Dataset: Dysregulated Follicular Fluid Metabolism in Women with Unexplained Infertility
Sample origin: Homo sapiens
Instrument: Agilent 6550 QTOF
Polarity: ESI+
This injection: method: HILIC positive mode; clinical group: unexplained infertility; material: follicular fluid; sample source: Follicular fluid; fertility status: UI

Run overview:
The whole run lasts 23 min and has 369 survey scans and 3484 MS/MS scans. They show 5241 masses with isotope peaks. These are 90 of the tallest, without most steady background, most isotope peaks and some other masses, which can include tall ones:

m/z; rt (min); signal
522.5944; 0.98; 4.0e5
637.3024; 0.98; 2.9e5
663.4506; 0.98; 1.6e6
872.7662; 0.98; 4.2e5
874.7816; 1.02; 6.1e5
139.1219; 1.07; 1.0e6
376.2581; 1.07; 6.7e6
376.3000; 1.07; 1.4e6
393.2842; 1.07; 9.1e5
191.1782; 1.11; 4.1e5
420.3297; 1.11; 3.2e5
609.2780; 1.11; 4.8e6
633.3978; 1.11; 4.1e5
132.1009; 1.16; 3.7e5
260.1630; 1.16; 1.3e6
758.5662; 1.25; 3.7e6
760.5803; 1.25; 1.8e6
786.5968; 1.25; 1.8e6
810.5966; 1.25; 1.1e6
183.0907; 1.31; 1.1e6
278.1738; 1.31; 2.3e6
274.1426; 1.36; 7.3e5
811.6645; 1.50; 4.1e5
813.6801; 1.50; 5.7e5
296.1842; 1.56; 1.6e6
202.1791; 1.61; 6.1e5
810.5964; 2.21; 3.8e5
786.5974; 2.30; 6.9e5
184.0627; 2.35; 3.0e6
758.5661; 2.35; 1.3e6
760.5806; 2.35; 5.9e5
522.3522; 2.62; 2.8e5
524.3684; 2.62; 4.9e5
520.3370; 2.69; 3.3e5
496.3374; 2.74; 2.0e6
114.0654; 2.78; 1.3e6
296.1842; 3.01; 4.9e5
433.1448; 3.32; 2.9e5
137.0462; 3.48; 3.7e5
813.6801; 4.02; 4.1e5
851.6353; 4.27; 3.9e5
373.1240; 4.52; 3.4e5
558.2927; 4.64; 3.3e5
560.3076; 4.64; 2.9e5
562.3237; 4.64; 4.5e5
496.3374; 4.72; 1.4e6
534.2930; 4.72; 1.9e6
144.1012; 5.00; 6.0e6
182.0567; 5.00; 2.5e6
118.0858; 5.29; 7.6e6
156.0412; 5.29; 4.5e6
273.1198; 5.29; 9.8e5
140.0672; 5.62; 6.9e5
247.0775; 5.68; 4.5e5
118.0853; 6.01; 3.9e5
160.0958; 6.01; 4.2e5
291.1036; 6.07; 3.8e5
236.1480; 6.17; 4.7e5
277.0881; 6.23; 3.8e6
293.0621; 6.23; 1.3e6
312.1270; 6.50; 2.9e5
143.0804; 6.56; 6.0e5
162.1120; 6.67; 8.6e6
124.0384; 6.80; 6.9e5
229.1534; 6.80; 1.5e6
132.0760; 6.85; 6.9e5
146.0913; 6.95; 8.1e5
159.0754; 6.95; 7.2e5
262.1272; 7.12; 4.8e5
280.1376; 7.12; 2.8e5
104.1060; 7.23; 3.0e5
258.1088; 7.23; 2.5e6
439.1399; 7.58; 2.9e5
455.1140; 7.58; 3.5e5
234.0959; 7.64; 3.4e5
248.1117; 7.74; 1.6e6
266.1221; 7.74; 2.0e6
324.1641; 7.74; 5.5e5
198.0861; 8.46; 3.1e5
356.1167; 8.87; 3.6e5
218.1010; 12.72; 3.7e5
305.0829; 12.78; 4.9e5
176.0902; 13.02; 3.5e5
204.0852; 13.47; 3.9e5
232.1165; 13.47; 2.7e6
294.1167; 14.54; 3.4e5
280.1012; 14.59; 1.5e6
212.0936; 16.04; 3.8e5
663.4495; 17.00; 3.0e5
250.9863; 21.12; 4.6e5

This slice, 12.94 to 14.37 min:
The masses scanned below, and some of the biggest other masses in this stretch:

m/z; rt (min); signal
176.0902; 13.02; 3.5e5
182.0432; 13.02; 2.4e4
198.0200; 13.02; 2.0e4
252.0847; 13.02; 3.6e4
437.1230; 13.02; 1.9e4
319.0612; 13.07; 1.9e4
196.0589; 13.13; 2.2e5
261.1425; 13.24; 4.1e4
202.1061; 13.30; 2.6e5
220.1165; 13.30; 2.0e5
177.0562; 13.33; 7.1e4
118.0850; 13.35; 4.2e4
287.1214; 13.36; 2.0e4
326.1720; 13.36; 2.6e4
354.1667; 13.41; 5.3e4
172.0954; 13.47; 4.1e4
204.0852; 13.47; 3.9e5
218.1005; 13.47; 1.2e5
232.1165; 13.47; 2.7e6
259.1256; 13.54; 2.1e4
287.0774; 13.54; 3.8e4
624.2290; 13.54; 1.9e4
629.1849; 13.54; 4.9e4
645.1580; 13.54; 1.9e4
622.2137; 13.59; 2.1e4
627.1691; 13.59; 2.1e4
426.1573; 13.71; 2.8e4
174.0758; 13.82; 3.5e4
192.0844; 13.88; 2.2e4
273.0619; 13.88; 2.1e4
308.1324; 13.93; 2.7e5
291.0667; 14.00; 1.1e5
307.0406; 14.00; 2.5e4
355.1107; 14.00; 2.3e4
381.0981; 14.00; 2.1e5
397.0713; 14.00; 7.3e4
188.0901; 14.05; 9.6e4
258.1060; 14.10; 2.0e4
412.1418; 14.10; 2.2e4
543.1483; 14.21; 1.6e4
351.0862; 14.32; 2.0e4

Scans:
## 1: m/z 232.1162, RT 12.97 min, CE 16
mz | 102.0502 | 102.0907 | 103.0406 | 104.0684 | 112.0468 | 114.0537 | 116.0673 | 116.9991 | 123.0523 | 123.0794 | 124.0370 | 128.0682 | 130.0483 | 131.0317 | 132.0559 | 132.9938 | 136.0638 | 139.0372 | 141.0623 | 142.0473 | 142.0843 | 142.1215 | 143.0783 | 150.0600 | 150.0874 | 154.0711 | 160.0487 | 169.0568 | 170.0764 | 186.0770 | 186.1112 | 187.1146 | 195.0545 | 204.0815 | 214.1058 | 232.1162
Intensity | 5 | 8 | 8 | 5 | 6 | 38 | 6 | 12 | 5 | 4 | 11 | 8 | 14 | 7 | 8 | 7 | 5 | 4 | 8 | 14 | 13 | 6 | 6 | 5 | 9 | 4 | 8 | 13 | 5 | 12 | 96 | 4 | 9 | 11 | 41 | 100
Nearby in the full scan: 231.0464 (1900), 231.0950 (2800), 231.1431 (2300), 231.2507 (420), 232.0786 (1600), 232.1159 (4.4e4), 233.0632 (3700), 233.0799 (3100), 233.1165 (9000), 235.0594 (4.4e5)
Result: Ion formula probably C10H18NO5+. Confidence 0.84. Class: Carboxylic acids and derivatives.
Fragment ions: 102.0907 C5H12NO+ | 114.0537 C5H8NO2+ | 123.0794 C8H11O+ | 130.0483 C5H8NO3+ | 131.0317 C5H7O4+ | 139.0372 C7H7O3+ | 142.0843 C7H12NO2+ | 142.1215 C8H16NO+ | 186.1112 C9H16NO3+ | 214.1058 C10H16NO4+ | 232.1162 C10H18NO5+ precursor

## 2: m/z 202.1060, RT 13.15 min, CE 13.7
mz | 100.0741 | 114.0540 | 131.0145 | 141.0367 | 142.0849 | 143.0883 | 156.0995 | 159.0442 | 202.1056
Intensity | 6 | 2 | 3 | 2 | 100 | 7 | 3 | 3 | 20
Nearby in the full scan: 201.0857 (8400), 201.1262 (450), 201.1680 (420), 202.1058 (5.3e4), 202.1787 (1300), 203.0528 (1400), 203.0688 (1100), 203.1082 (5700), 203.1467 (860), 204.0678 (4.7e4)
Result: Ion formula C9H16NO4+; adduct and structure open. This scan alone may not settle the call. Confidence 0.98.
Fragment ions: 100.0741 C5H10NO+ | 142.0849 C7H12NO2+ | 202.1056 C9H16NO4+ precursor

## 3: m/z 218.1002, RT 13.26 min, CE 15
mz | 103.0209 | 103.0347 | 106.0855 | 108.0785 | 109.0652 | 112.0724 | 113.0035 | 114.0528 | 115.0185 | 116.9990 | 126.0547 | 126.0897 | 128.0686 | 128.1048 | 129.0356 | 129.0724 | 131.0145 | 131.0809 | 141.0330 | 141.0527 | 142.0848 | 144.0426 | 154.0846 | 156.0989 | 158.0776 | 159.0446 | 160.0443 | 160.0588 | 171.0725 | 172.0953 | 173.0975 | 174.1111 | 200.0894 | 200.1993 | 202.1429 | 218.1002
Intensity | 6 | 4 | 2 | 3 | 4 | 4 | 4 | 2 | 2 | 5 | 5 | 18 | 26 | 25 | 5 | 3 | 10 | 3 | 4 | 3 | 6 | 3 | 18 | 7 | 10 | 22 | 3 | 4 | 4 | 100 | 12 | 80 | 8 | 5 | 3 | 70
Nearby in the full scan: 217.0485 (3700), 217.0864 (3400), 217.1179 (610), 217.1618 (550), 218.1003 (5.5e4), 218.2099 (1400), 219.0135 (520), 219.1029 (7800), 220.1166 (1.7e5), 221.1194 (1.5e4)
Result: C9H16NO5+; most likely C9H15NO5 as [M+H]+. No structure assigned. This scan alone may not settle the call. Confidence 0.80.
Fragment ions: 126.0547 C6H8NO2+ | 126.0897 C7H12NO+ | 128.0686 C6H10NO2+ | 128.1048 C7H14NO+ | 142.0848 C7H12NO2+ | 154.0846 C8H12NO2+ | 160.0588 C6H10NO4+ | 172.0953 C8H14NO3+ | 174.1111 C8H16NO3+ | 200.0894 C9H14NO4+ | 218.1002 C9H16NO5+ precursor

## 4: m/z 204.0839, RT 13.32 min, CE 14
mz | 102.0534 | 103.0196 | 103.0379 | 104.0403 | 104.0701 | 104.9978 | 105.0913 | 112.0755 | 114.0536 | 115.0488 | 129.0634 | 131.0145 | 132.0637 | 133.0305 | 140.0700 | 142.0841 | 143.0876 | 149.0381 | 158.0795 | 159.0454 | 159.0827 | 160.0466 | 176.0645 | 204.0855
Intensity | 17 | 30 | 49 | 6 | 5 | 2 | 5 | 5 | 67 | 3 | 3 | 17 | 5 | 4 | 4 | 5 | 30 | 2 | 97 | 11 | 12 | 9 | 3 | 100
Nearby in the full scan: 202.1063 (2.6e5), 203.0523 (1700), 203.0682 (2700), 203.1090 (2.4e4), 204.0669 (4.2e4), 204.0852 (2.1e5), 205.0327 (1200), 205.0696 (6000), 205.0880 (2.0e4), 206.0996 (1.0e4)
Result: C8H14NO5+; most likely C8H13NO5 as [M+H]+. No structure assigned. Confidence 0.78.
Fragment ions: 102.0534 C4H8NO2+ | 103.0379 C4H7O3+ | 104.0701 C4H10NO2+ | 112.0755 C6H10NO+ | 114.0536 C5H8NO2+ | 132.0637 C5H10NO3+ | 140.0700 C7H10NO2+ | 142.0841 C7H12NO2+ | 158.0795 C7H12NO3+ | 204.0855 C8H14NO5+ precursor

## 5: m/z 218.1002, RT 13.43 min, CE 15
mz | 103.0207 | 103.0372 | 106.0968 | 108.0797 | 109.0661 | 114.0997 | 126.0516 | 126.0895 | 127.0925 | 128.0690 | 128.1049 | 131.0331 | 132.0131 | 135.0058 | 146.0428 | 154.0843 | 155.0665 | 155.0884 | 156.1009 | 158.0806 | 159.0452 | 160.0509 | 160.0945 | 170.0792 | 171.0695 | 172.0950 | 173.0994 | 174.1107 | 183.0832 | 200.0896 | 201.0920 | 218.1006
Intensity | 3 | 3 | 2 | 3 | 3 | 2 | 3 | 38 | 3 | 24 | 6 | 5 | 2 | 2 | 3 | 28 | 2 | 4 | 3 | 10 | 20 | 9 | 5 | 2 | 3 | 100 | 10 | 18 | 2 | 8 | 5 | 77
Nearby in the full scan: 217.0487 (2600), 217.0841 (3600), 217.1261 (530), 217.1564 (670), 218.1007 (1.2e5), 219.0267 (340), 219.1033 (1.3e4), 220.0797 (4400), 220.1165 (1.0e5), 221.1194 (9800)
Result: Precursor loses CO2 to 174.1107, CH2O2 to 172.0950, CH2O2 + H2O to 154.0843. Low-mass fragments fit 174.1107 C8H16NO3+, 172.0950 C8H14NO3+, 154.0843 C8H12NO2+, 128.0690 C6H10NO2+.

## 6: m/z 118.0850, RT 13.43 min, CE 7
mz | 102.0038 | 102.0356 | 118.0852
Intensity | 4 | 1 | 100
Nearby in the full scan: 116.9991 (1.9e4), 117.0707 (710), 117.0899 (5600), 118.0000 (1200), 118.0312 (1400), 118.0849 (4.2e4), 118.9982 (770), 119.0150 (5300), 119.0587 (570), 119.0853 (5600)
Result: Ion formula C5H12NO2+; adduct and structure open. This scan alone may not settle the call.

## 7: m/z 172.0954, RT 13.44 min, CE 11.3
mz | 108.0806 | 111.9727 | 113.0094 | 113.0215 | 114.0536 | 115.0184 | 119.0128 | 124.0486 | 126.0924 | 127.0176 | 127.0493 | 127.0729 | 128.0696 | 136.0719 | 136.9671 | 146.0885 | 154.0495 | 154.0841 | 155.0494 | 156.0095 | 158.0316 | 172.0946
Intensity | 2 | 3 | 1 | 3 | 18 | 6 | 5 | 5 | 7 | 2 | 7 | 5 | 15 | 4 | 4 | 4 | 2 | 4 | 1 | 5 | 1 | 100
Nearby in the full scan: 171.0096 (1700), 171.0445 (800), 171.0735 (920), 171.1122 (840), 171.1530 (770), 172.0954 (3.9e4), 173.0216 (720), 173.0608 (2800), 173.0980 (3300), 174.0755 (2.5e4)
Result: Comes out with scan 3, which has this ion among its fragments, so it may be a piece broken off in the ion source. Without that clue: Ion formula probably C8H14NO3+.

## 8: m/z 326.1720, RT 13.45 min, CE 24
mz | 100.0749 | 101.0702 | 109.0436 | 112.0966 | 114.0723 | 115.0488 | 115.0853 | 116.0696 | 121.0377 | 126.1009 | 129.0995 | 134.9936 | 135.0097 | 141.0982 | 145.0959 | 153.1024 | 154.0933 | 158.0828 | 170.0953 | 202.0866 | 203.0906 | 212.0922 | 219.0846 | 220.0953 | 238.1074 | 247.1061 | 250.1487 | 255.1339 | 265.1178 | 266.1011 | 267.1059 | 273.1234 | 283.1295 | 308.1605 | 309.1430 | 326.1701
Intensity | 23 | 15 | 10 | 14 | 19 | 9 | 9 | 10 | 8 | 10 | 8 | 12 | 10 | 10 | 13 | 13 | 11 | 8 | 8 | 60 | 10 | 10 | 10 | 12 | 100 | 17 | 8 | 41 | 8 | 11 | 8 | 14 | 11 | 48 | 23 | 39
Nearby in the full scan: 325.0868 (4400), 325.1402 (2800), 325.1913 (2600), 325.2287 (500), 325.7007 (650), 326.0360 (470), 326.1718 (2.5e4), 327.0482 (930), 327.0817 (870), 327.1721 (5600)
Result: Precursor loses H2O to 308.1605. Low-mass fragments fit 145.0959 C6H13N2O2+, 126.1009 C6H12N3+, 116.0696 C5H10NO2+, 115.0853 C5H11N2O+, 115.0488 C4H7N2O2+, 101.0702 C4H9N2O+, 100.0749 C5H10NO+.

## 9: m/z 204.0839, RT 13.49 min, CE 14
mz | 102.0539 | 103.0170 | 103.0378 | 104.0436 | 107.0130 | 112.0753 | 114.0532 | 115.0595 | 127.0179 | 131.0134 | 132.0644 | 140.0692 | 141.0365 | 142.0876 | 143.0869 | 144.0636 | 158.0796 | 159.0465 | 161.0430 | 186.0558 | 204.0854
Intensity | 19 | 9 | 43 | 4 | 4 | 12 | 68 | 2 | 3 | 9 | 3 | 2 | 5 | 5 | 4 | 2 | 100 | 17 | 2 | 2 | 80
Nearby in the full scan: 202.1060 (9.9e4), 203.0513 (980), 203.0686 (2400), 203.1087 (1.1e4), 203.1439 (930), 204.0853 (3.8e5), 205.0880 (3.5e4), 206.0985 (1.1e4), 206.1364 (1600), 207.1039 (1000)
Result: C8H14NO5+; most likely C8H13NO5 as [M+H]+. No structure assigned. Confidence 0.79. Class: Carboxylic acids and derivatives.
Fragment ions: 102.0539 C4H8NO2+ | 103.0378 C4H7O3+ | 112.0753 C6H10NO+ | 114.0532 C5H8NO2+ | 158.0796 C7H12NO3+ | 204.0854 C8H14NO5+ precursor

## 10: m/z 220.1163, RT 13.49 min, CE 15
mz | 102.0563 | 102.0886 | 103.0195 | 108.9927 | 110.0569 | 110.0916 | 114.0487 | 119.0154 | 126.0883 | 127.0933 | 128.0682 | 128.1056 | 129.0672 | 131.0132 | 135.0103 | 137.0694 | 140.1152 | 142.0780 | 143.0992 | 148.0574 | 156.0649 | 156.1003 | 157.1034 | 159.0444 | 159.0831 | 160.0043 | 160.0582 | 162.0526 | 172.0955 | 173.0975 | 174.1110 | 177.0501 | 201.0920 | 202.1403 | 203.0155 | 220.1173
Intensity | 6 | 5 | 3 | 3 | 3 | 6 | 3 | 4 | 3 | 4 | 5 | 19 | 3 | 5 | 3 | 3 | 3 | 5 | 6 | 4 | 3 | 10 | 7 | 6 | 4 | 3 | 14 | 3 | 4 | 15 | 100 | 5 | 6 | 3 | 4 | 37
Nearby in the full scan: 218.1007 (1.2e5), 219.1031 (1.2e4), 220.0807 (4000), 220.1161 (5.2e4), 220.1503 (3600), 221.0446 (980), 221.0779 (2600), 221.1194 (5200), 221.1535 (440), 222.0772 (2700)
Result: C9H18NO5+; most likely C9H17NO5 as [M+H]+. No structure assigned. Confidence 0.85. Class: Carboxylic acids and derivatives.
Fragment ions: 128.1056 C7H14NO+ | 156.1003 C8H14NO2+ | 160.0582 C6H10NO4+ | 174.1110 C8H16NO3+ | 220.1173 C9H18NO5+ precursor

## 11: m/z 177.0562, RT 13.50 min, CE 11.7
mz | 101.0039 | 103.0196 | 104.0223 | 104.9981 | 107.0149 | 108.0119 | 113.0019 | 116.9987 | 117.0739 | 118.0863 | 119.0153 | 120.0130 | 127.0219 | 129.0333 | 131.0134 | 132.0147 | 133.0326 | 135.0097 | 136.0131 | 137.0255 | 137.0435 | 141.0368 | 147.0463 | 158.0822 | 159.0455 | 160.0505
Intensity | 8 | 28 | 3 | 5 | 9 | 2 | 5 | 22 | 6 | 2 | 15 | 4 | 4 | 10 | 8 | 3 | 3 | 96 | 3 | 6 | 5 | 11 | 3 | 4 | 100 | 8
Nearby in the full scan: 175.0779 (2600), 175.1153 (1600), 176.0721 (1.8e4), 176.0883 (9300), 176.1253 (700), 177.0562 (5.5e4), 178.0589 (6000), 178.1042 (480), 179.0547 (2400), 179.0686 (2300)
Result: Reads as aluminium adduct ion (AlC5H12NO4+). Confidence 0.73.

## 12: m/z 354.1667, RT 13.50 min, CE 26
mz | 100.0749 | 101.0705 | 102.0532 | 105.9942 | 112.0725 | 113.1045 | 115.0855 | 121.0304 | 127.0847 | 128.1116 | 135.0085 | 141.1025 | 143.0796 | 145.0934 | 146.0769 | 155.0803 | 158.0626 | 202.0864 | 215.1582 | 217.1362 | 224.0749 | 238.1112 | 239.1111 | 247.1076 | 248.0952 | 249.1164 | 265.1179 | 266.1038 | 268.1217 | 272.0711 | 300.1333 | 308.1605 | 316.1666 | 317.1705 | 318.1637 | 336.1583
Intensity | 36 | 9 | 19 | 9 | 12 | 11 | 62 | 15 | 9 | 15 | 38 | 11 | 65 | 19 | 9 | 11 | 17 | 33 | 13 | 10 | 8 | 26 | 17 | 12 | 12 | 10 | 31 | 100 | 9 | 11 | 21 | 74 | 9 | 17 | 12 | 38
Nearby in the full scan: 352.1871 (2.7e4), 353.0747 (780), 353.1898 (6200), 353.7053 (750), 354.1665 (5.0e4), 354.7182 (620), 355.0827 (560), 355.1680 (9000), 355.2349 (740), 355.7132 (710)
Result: Precursor loses CH2O2 to 308.1605. Low-mass fragments fit 155.0803 C7H11N2O2+, 143.0796 C6H11N2O2+, 115.0855 C5H11N2O+, 100.0749 C5H10NO+. Candidate ion formulas, none certain: C15H25N5O3P+ 0.09.

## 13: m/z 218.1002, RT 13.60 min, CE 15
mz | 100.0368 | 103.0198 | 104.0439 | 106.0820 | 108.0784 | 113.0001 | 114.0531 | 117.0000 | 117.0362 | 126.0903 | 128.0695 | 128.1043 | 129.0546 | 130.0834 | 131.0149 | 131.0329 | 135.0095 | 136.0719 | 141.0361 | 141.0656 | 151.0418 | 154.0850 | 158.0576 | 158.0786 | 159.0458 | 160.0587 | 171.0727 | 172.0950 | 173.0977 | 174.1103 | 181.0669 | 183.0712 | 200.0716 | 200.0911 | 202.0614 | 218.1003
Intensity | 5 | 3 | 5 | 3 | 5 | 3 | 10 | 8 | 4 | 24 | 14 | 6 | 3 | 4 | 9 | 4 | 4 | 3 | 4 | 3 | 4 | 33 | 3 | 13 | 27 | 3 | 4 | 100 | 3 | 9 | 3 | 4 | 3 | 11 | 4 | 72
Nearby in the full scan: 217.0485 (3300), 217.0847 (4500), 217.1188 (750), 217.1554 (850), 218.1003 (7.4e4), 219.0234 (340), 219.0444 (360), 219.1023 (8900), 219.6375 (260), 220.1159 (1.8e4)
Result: C9H16NO5+; most likely C9H15NO5 as [M+H]+. No structure assigned. Confidence 0.80. Class: Carboxylic acids and derivatives. This scan alone may not settle the call.
Fragment ions: 114.0531 C5H8NO2+ | 126.0903 C7H12NO+ | 128.0695 C6H10NO2+ | 154.0850 C8H12NO2+ | 158.0786 C7H12NO3+ | 172.0950 C8H14NO3+ | 174.1103 C8H16NO3+ | 218.1003 C9H16NO5+ precursor

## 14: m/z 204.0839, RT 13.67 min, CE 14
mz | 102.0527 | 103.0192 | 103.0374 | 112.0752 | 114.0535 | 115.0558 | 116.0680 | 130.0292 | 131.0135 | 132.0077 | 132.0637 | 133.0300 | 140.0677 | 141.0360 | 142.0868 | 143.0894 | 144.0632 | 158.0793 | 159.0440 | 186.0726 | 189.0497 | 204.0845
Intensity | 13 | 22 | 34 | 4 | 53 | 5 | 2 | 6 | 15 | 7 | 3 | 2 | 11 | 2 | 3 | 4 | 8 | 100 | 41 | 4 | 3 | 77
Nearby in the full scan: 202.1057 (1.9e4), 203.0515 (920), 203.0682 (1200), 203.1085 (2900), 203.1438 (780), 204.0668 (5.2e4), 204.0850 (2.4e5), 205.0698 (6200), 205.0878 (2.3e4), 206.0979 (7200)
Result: C8H14NO5+; most likely C8H13NO5 as [M+H]+. No structure assigned. Confidence 0.80. Class: Carboxylic acids and derivatives.
Fragment ions: 103.0374 C4H7O3+ | 114.0535 C5H8NO2+ | 144.0632 C6H10NO3+ | 158.0793 C7H12NO3+ | 204.0845 C8H14NO5+ precursor

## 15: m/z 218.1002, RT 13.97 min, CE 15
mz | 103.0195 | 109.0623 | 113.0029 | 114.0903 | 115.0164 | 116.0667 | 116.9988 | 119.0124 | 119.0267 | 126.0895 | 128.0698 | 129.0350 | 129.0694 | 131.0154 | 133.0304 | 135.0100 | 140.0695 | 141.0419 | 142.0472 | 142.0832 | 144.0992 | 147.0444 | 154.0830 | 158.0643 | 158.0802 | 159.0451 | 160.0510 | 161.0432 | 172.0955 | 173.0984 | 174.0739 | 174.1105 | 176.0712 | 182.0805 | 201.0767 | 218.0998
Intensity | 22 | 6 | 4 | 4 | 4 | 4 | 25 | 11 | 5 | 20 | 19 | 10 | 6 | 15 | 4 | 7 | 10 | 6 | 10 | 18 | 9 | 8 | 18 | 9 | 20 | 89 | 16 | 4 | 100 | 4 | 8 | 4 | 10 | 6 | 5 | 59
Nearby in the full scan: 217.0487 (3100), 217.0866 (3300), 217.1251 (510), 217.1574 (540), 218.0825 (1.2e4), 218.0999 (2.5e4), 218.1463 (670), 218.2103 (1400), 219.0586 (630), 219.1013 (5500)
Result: C9H16NO5+; most likely C9H15NO5 as [M+H]+. No structure assigned.

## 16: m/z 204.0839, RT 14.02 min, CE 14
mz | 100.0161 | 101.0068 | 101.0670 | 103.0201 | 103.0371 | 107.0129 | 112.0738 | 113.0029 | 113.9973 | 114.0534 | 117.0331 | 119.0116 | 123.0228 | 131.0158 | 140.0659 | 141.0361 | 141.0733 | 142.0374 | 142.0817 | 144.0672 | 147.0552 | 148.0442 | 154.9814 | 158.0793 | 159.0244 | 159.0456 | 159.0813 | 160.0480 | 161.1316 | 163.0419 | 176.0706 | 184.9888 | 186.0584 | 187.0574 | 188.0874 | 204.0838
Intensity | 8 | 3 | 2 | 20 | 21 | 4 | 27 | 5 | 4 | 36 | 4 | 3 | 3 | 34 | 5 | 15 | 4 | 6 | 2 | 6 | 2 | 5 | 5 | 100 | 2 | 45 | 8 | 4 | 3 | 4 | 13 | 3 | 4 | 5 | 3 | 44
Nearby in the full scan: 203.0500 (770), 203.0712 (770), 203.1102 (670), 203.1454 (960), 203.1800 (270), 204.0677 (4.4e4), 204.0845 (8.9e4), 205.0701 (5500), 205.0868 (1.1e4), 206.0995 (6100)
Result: Precursor loses CH2O2 to 158.0793. Low-mass fragments fit 158.0793 C7H12NO3+, 114.0534 C5H8NO2+.

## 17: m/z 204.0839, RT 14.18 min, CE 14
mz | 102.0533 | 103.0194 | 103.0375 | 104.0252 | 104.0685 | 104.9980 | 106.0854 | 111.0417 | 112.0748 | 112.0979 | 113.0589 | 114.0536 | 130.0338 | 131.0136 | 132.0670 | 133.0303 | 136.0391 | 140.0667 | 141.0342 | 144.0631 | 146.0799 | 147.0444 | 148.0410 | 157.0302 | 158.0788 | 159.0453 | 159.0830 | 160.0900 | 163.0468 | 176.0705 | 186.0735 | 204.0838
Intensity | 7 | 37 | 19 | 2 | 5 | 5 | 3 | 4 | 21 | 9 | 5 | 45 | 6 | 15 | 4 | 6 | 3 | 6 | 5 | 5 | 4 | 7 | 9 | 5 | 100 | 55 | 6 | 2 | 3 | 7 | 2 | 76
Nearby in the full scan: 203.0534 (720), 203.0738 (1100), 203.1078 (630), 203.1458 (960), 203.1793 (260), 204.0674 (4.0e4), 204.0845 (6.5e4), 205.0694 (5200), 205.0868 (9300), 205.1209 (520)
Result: C8H14NO5+; most likely C8H13NO5 as [M+H]+. No structure assigned. Confidence 0.79. Class: Carboxylic acids and derivatives.
Fragment ions: 102.0533 C4H8NO2+ | 103.0375 C4H7O3+ | 112.0748 C6H10NO+ | 113.0589 C6H9O2+ | 114.0536 C5H8NO2+ | 144.0631 C6H10NO3+ | 146.0799 C6H12NO3+ | 158.0788 C7H12NO3+ | 204.0838 C8H14NO5+ precursor

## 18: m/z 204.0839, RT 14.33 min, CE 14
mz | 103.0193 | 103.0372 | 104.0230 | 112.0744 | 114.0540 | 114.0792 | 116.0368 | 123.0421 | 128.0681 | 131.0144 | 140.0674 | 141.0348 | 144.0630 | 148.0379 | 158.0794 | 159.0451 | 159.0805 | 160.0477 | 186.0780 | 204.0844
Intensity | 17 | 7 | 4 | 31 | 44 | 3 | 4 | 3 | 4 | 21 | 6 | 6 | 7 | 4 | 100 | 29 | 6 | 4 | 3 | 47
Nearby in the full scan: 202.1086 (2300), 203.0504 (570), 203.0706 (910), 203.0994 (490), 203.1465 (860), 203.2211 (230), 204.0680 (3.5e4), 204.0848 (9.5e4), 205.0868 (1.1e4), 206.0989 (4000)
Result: C8H14NO5+; most likely C8H13NO5 as [M+H]+. No structure assigned. Confidence 0.80.
Fragment ions: 103.0372 C4H7O3+ | 112.0744 C6H10NO+ | 114.0540 C5H8NO2+ | 158.0794 C7H12NO3+ | 204.0844 C8H14NO5+ precursor

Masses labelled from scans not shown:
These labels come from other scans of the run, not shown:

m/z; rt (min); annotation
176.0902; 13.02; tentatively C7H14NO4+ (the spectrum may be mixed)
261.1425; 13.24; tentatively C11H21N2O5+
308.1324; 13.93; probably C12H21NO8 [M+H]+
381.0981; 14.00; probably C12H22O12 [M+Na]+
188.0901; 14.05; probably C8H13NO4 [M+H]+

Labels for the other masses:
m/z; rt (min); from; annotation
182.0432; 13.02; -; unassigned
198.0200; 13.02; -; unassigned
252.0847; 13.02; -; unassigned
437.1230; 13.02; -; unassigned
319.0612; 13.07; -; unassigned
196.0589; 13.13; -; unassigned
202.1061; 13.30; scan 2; probably C9H16NO4+
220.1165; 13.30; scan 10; probably C9H17NO5 [M+H]+
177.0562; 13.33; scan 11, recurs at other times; probably an aluminium adduct ion (perhaps background, or a peak's tail)
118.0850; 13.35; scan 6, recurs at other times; probably C5H12NO2+ (perhaps background, or a peak's tail)
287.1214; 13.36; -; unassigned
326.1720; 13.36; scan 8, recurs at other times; unassigned (perhaps background, or a peak's tail)
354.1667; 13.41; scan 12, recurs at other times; unassigned (perhaps background, or a peak's tail)
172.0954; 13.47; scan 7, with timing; C8H14NO3+, probably an in-source fragment of the molecule that gives 218.1005 (C9H15NO5)
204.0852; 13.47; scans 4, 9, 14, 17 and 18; probably C8H13NO5 [M+H]+
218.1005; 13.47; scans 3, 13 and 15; probably C9H15NO5 [M+H]+
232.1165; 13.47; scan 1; tentatively C10H18NO5+
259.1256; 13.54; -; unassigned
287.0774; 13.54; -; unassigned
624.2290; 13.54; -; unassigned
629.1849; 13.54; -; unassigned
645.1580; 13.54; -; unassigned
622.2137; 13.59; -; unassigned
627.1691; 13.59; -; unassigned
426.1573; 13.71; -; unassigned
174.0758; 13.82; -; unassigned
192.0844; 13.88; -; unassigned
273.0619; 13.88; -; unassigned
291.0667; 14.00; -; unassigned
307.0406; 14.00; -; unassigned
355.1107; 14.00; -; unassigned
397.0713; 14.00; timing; probably [M+K]+ of the molecule that gives 381.0981 (C12H22O12)
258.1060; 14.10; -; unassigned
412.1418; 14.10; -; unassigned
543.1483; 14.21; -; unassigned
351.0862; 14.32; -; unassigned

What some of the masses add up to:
- At 13.47 min, 2 masses probably come from one molecule, C9H15NO5: 218.1005 [M+H]+ and 172.0954 fragment.
- At 14.00 min, 2 masses probably come from one molecule, C12H22O12: 381.0981 [M+Na]+ and 397.0713 [M+K]+.